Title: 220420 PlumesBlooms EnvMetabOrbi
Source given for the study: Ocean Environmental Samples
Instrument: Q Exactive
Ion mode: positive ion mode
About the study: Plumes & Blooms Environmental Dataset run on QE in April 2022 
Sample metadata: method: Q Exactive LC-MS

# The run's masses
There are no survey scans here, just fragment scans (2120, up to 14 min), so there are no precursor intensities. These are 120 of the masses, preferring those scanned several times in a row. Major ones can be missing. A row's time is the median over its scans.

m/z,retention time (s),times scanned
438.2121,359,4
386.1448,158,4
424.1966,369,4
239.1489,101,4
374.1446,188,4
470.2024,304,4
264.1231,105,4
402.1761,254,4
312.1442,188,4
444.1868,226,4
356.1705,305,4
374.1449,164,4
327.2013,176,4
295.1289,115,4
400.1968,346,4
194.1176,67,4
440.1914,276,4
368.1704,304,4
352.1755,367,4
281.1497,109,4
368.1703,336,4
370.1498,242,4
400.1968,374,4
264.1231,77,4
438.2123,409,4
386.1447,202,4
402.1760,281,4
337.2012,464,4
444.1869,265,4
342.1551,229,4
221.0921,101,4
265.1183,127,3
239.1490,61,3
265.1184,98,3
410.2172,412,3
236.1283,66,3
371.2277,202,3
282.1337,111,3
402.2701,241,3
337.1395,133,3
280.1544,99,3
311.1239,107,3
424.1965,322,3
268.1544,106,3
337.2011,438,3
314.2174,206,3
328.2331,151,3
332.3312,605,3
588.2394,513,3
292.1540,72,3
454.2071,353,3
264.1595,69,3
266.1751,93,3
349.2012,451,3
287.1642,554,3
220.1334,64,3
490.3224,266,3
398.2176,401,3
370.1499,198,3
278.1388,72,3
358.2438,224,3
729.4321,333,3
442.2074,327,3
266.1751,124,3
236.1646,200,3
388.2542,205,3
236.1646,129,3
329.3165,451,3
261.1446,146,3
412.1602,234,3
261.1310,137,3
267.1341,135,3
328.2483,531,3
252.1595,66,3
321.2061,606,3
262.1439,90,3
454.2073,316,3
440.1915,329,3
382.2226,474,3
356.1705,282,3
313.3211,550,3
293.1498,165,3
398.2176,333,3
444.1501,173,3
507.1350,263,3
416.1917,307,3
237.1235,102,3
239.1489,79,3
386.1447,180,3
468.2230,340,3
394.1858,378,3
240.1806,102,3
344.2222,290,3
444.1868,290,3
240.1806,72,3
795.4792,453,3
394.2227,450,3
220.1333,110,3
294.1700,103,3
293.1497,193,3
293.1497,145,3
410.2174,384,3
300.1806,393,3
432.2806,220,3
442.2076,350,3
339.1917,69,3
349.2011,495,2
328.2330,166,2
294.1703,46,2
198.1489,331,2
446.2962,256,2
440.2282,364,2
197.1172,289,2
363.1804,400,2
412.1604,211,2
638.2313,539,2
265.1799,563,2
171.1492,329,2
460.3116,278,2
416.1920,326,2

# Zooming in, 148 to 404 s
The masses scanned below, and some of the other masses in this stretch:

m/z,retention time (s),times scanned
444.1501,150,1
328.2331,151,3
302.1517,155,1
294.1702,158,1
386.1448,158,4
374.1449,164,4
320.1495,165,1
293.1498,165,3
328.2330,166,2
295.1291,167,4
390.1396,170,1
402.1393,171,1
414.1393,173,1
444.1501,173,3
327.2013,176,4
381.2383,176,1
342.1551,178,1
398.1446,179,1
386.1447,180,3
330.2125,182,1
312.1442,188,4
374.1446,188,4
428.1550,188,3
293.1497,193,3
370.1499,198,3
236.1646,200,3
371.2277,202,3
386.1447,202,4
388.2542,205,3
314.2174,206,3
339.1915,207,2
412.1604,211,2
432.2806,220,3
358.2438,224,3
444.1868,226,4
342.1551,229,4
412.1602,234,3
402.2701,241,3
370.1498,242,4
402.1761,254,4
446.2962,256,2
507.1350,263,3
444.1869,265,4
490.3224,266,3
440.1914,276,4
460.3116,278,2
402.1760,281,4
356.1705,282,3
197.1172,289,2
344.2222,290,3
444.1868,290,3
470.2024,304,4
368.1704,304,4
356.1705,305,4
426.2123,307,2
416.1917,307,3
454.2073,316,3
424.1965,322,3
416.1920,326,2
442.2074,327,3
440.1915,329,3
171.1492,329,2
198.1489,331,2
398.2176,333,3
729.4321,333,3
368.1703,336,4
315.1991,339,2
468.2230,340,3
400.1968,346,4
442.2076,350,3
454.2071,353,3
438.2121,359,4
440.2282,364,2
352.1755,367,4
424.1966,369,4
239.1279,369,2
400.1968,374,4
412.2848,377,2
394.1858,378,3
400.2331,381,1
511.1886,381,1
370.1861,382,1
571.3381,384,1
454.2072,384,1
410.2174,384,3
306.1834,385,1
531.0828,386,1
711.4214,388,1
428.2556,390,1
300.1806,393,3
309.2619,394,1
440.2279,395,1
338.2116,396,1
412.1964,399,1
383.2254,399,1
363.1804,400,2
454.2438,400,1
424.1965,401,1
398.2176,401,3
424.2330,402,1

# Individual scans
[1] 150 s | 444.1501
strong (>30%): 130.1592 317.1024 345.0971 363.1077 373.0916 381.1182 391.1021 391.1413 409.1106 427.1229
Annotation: Composition C19H26NO11+; not identified further.
Annotated peaks: 317.1024 = C17H17O6+ | 345.0971 = C18H17O7+ | 363.1077 = C18H19O8+ | 373.0916 = C19H17O8+ | 381.1182 = C18H21O9+ | 391.1021 = C19H19O9+ | 427.1229 = C19H23O11+

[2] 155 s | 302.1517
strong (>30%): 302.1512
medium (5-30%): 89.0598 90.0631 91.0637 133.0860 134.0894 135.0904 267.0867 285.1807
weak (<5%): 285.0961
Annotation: Small ions: 89.0598 C4H9O2+. Commonly read as 89.0598 (polyethylene glycol unit), though other structures fit.

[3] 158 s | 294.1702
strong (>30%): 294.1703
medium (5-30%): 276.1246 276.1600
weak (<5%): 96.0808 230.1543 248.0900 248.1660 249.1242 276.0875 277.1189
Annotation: Ion formula probably C16H24NO4+.
Annotated peaks: 96.0808 = C6H10N+ | 230.1543 = C15H20NO+ | 276.1600 = C16H22NO3+ | 294.1703 = C16H24NO4+ (precursor)

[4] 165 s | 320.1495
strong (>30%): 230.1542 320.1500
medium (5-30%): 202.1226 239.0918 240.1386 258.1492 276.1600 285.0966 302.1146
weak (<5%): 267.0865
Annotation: Ion C17H22NO5+, likely [M+H]+ of C17H21NO5; structure open.
Annotated peaks: 202.1226 = C13H16NO+ | 230.1542 = C15H20NO+ | 239.0918 = C12H15O5+ | 240.1386 = C16H18NO+ | 258.1492 = C16H20NO2+ | 276.1600 = C16H22NO3+ | 302.1146 = C17H18O5+• | 320.1500 = C17H22NO5+ (precursor)

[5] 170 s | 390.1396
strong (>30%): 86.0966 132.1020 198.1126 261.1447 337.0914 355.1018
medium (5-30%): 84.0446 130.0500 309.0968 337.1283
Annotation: Ion formula probably C16H24NO10+.
Annotated peaks: 198.1126 = C10H16NO3+ | 309.0968 = C15H17O7+ | 337.0914 = C16H17O8+ | 355.1018 = C16H19O9+

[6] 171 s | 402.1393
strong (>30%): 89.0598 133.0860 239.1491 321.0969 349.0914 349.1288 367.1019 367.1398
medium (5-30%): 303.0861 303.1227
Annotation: Ion C17H24NO10+, likely [M+NH4]+ of C17H20O10; structure open.
Annotated peaks: 89.0598 = C4H9O2+ | 303.0861 = C16H15O6+ | 321.0969 = C16H17O7+ | 349.0914 = C17H17O8+ | 367.1019 = C17H19O9+

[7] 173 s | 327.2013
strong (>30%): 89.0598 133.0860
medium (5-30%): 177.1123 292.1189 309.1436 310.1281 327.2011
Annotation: [M+H]+ of C14H30O8; a weak lead is heptaethylene glycol, OCCOCCOCCOCCOCCOCCOCCO or something close to it.
Annotated peaks: 89.0598 = C4H9O2+ | 177.1123 = C8H17O4+ | 327.2011 = C14H31O8+ (precursor)
Possible structures for C14H30O8 [M+H]+ (probability): 0.14 heptaethylene glycol, OCCOCCOCCOCCOCCOCCOCCO | 0.86 something else

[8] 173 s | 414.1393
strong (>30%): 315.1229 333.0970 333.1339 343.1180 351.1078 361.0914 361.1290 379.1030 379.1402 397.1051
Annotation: Ion C18H24NO10+, likely [M+NH4]+ of C18H20O10; structure open.
Annotated peaks: 333.0970 = C17H17O7+ | 351.1078 = C17H19O8+ | 361.0914 = C18H17O8+ | 379.1030 = C18H19O9+

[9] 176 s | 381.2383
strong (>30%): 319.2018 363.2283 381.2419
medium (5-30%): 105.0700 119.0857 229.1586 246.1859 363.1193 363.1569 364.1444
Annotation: Formula candidates: C20H33N2O5+, score 0.92. If right, neutral C20H32N2O5, [M+H]+. Assuming C20H33N2O5+: fragments: 363.2283 C20H31N2O4+, 319.2018 C18H27N2O3+, 246.1859 C16H24NO+, 229.1586 C16H21O+, 119.0857 C9H11+, 105.0700 C8H9+. Mass differences fit H2O to 363.2283.

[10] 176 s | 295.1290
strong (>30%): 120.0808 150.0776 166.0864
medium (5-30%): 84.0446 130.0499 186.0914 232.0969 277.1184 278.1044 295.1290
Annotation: [M+H]+ of C14H18N2O5, probably Glutamylphenylalanine, NC(CCC(=O)NC(Cc1ccccc1)C(=O)O)C(=O)O. Likely class: Carboxylic acids and derivatives.
Annotated peaks: 84.0446 = C4H6NO+ | 120.0808 = C8H10N+ phenylalanine immonium | 130.0499 = C5H8NO3+ (*C(=O)CCC(N)C(=O)O) | 166.0864 = C9H12NO2+ (*NC(Cc1ccccc1)C(=O)O) | 186.0914 = C12H12NO+ | 232.0969 = C13H14NO3+ | 277.1184 = C14H17N2O4+ | 295.1290 = C14H19N2O5+ (precursor)
Possible structures for C14H18N2O5 [M+H]+ (probability): 0.78 Glutamylphenylalanine, NC(CCC(=O)NC(Cc1ccccc1)C(=O)O)C(=O)O | 0.22 something else

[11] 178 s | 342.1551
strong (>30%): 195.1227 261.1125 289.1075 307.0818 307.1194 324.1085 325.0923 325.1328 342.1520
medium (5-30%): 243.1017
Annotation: Composition C16H24NO7+; not identified further.
Annotated peaks: 195.1227 = C8H19O5+ | 243.1017 = C15H15O3+ | 261.1125 = C15H17O4+ | 289.1075 = C16H17O5+ | 342.1520 = C16H24NO7+ (precursor)

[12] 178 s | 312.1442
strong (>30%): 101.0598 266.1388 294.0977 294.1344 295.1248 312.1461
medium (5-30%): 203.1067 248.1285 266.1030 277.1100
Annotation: Ion C15H22NO6+, likely [M+H]+ of C15H21NO6; structure open.
Annotated peaks: 101.0598 = C5H9O2+ | 203.1067 = C13H15O2+ | 248.1285 = C14H18NO3+ | 266.1030 = C13H16NO5+ | 266.1388 = C14H20NO4+ | 294.1344 = C15H20NO5+ | 312.1461 = C15H22NO6+ (precursor)

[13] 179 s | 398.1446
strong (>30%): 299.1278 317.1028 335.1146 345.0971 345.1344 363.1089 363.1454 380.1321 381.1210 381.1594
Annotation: Composition C18H24NO9+; not identified further.

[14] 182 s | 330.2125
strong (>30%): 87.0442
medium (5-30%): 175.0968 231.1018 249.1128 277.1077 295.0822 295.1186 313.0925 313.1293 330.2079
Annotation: Small ions: 87.0442 C4H7O2+.

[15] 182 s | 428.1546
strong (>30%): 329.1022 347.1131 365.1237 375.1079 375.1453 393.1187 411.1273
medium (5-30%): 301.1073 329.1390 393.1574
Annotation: Ion C19H26NO10+, likely [M+NH4]+ of C19H22O10; structure open.
Annotated peaks: 301.1073 = C17H17O5+ | 329.1022 = C18H17O6+ | 347.1131 = C18H19O7+ | 365.1237 = C18H21O8+ | 375.1079 = C19H19O8+ | 393.1187 = C19H21O9+

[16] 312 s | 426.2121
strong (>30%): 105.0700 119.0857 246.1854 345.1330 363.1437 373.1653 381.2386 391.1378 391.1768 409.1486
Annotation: Composition C21H32NO8+; not identified further.
Annotated peaks: 105.0700 = C8H9+ | 119.0857 = C9H11+ | 246.1854 = C16H24NO+ | 345.1330 = C19H21O6+ | 363.1437 = C19H23O7+ | 373.1653 = C21H25O6+

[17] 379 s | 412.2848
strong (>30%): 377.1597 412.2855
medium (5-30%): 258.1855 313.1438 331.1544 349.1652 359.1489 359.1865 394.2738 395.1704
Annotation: Ion formula probably C26H38NO3+.

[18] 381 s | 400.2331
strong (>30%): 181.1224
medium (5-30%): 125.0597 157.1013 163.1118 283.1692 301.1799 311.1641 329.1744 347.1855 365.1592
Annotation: Formula candidates: C20H34NO7+, score 0.79. If right, neutral C20H30O7, [M+NH4]+. Assuming C20H34NO7+: peaks explained: 347.1855 C20H27O5+, 329.1744 C20H25O4+, 311.1641 C20H23O3+, 301.1799 C19H25O3+, 283.1692 C19H23O2+, 181.1224 C11H17O2+, 163.1118 C11H15O+, 157.1013 C12H13+, 125.0597 C7H9O2+.

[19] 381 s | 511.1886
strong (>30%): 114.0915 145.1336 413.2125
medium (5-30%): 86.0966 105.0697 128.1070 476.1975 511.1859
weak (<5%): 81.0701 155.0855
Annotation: Mass differences fit H3PO4 to 413.2125. Small ions: 145.1336 C7H17N2O+, 128.1070 C7H14NO+, 114.0915 C6H12NO+, 105.0697 C8H9+, 86.0966 C5H12N+. Commonly read as 86.0966 (leucine or isoleucine immonium), though other structures fit.

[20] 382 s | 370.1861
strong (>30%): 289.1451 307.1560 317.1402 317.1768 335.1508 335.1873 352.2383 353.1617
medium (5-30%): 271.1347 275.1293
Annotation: Ion formula probably C18H28NO7+. This ion alone may not settle the call.

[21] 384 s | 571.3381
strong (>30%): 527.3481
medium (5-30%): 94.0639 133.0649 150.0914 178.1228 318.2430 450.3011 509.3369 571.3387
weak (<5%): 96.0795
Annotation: Ion C32H47N2O7+, likely [M+H]+ of C32H46N2O7; structure open.
Annotated peaks: 133.0649 = C9H9O+ | 150.0914 = C9H12NO+ | 178.1228 = C11H16NO+ | 318.2430 = C20H32NO2+ | 450.3011 = C29H40NO3+ | 509.3369 = C31H45N2O4+ | 527.3481 = C31H47N2O5+ | 571.3387 = C32H47N2O7+ (precursor)

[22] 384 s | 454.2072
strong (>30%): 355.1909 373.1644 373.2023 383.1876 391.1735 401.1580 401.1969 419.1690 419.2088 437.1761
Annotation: Ion C22H32NO9+, likely [M+NH4]+ of C22H28O9; structure open.

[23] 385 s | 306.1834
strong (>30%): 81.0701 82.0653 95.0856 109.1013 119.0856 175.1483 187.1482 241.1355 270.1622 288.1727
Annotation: Formula candidates: C15H29ClNO3+, score 0.09. Mass differences fit H2O to 288.1727, 2 H2O to 270.1622. Small ions: 119.0856 C9H11+, 109.1013 C8H13+, 95.0856 C7H11+, 82.0653 C5H8N+, 81.0701 C6H9+.

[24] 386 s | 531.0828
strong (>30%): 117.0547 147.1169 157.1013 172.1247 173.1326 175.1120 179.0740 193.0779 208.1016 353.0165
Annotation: Small ions: 173.1326 C13H17+, 157.1013 C12H13+, 147.1169 C11H15+, 117.0547 C5H9O3+.

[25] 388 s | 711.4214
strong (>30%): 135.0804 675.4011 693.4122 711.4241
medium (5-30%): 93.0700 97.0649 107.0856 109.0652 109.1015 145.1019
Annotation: Ion formula probably C40H59N2O9+.
Annotated peaks: 93.0700 = C7H9+ | 97.0649 = C6H9O+ | 107.0856 = C8H11+ | 109.0652 = C7H9O+ | 109.1015 = C8H13+ | 135.0804 = C9H11O+ | 145.1019 = C11H13+ | 675.4011 = C40H55N2O7+ | 693.4122 = C40H57N2O8+ | 711.4241 = C40H59N2O9+ (precursor)

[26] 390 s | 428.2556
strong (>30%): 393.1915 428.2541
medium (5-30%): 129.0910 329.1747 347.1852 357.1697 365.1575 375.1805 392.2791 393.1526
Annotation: Mass differences fit HCl to 392.2791. Small ions: 129.0910 C7H13O2+.

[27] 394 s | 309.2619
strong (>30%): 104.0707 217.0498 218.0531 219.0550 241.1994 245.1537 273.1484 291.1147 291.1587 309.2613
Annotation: Ion formula probably C19H34NO2+. The selected precursor is its M+1 isotope peak.

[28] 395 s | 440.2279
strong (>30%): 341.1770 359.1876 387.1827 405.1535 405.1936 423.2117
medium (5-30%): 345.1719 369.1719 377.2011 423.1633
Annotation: Composition C22H34NO8+; not identified further. This scan alone may not settle the call.

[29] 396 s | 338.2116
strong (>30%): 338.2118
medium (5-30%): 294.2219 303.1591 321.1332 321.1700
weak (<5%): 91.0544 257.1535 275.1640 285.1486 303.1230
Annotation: Ion C22H28NO2+, likely [M+H]+ of C22H27NO2; structure open.

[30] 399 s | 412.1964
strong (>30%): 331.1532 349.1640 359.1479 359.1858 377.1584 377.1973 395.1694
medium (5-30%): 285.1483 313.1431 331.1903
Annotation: Ion C20H30NO8+, likely [M+NH4]+ of C20H26O8; structure open.
Annotated peaks: 285.1483 = C18H21O3+ | 313.1431 = C19H21O4+ | 331.1532 = C19H23O5+ | 349.1640 = C19H25O6+ | 395.1694 = C20H27O8+

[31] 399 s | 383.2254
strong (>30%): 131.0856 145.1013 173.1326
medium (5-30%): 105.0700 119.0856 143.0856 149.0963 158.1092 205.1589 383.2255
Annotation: Formula candidates: C21H35O4S+, score 0.88. Assuming C21H35O4S+: assigned ions: 205.1589 C14H21O+, 173.1326 C13H17+, 149.0963 C10H13O+, 145.1013 C11H13+, 143.0856 C11H11+, 131.0856 C10H11+, 119.0856 C9H11+, 105.0700 C8H9+.

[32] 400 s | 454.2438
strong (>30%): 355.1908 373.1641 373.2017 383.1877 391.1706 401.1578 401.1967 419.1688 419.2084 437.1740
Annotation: Composition C23H36NO8+; not identified further.
Annotated peaks: 355.1908 = C22H27O4+ | 373.1641 = C21H25O6+ | 373.2017 = C22H29O5+ | 401.1967 = C23H29O6+

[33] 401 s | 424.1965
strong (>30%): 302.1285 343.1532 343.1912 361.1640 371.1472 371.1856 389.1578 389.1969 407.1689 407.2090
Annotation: Ion C21H30NO8+, likely [M+NH4]+ of C21H26O8; structure open.
Annotated peaks: 343.1532 = C20H23O5+ | 361.1640 = C20H25O6+

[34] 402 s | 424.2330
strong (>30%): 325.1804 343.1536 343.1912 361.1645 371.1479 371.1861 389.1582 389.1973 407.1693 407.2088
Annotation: Ion C22H34NO7+, likely [M+NH4]+ of C22H30O7; structure open.
Annotated peaks: 325.1804 = C21H25O3+ | 343.1536 = C20H23O5+ | 343.1912 = C21H27O4+ | 361.1645 = C20H25O6+ | 371.1861 = C22H27O5+ | 389.1973 = C22H29O6+

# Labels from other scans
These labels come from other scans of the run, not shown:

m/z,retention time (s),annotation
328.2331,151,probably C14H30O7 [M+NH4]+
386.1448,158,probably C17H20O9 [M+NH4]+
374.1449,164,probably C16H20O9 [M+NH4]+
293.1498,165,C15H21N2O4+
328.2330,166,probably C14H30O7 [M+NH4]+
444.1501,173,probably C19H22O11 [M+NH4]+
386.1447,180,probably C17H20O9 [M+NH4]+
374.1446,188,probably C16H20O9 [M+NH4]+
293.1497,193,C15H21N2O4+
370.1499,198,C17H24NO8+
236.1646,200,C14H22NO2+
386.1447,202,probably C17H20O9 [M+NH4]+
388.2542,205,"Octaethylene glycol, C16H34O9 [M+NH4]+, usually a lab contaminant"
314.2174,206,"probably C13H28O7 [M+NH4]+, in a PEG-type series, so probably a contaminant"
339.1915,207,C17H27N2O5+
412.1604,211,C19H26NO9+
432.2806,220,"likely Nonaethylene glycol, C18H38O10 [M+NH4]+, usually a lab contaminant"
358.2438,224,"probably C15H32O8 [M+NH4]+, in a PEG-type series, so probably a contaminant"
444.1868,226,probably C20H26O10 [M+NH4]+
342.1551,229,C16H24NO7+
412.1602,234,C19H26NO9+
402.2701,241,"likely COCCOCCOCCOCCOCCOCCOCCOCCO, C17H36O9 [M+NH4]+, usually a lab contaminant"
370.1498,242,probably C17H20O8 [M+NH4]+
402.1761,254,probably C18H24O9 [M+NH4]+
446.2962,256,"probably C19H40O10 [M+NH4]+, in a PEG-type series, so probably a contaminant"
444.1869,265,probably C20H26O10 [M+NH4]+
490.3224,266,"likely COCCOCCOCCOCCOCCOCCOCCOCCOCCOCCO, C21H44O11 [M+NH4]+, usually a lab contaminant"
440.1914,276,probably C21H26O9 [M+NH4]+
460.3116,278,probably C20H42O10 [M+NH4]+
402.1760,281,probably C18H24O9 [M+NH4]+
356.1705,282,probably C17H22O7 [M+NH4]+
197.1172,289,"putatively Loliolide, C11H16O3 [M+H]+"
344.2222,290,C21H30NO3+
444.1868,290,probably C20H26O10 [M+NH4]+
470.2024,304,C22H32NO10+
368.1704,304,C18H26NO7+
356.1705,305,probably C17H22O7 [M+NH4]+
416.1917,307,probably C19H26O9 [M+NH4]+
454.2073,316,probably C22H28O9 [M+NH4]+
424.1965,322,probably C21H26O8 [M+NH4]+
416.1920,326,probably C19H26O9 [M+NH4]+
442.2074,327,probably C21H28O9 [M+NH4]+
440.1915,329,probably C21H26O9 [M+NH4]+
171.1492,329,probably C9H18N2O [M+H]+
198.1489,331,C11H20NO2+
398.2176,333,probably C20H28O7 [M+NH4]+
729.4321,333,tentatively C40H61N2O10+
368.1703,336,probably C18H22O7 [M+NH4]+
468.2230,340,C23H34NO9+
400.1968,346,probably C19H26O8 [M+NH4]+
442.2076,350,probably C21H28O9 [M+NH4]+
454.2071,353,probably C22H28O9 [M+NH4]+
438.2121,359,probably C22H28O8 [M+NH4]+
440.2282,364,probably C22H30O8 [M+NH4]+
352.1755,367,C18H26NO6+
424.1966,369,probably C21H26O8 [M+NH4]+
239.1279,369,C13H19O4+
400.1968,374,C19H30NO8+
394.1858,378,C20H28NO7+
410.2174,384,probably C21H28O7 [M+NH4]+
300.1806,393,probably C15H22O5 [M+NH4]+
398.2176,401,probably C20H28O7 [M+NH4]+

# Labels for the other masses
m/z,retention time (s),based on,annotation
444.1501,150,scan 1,C19H26NO11+
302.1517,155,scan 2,unknown
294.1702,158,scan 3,tentatively C16H24NO4+
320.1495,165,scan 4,probably C17H21NO5 [M+H]+
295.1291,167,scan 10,"likely Glutamylphenylalanine, C14H18N2O5 [M+H]+"
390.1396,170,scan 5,tentatively C16H24NO10+
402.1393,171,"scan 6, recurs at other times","probably C17H20O10 [M+NH4]+ (perhaps background, or a peak's tail)"
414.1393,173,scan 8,probably C18H20O10 [M+NH4]+
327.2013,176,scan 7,"tentatively heptaethylene glycol or an isomer, C14H30O8 [M+H]+, usually a lab contaminant"
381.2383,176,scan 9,unknown
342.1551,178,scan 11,C16H24NO7+
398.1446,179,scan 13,probably C18H24NO9+
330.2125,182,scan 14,unknown
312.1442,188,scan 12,probably C15H21NO6 [M+H]+
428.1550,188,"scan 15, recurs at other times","probably C19H22O10 [M+NH4]+ (perhaps background, or a peak's tail)"
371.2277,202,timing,"probably [M+H]+ of the molecule that gives 388.2542 (Octaethylene glycol), usually a lab contaminant"
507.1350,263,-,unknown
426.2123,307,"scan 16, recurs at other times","C21H32NO8+ (perhaps background, or a peak's tail)"
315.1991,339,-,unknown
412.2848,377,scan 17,tentatively C26H38NO3+
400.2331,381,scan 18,unknown
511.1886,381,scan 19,unknown
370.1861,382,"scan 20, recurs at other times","tentatively C18H28NO7+ (perhaps background, or a peak's tail)"
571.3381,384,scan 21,probably C32H46N2O7 [M+H]+
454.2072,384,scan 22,probably C22H28O9 [M+NH4]+
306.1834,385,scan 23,unknown
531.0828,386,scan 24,unknown
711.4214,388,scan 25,tentatively C40H59N2O9+
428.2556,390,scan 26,unknown
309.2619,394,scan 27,perhaps an isotope peak of C19H34NO2+
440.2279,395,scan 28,probably C22H34NO8+
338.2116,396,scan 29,probably C22H27NO2 [M+H]+
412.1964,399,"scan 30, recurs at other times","probably C20H26O8 [M+NH4]+ (perhaps background, or a peak's tail)"
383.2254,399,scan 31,unknown
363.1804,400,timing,probably [M+H-H2O]+ of the molecule that gives 398.2176 (C20H28O7)
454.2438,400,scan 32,C23H36NO8+
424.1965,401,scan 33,probably C21H26O8 [M+NH4]+
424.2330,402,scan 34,probably C22H30O7 [M+NH4]+

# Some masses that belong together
- At 205 s, 2 masses probably come from one molecule, Octaethylene glycol (C16H34O9), usually a lab contaminant: 388.2542 [M+NH4]+ and 371.2277 [M+H]+.
- At 401 s, 2 masses probably come from one molecule, C20H28O7: 398.2176 [M+NH4]+ and 363.1804 [M+H-H2O]+.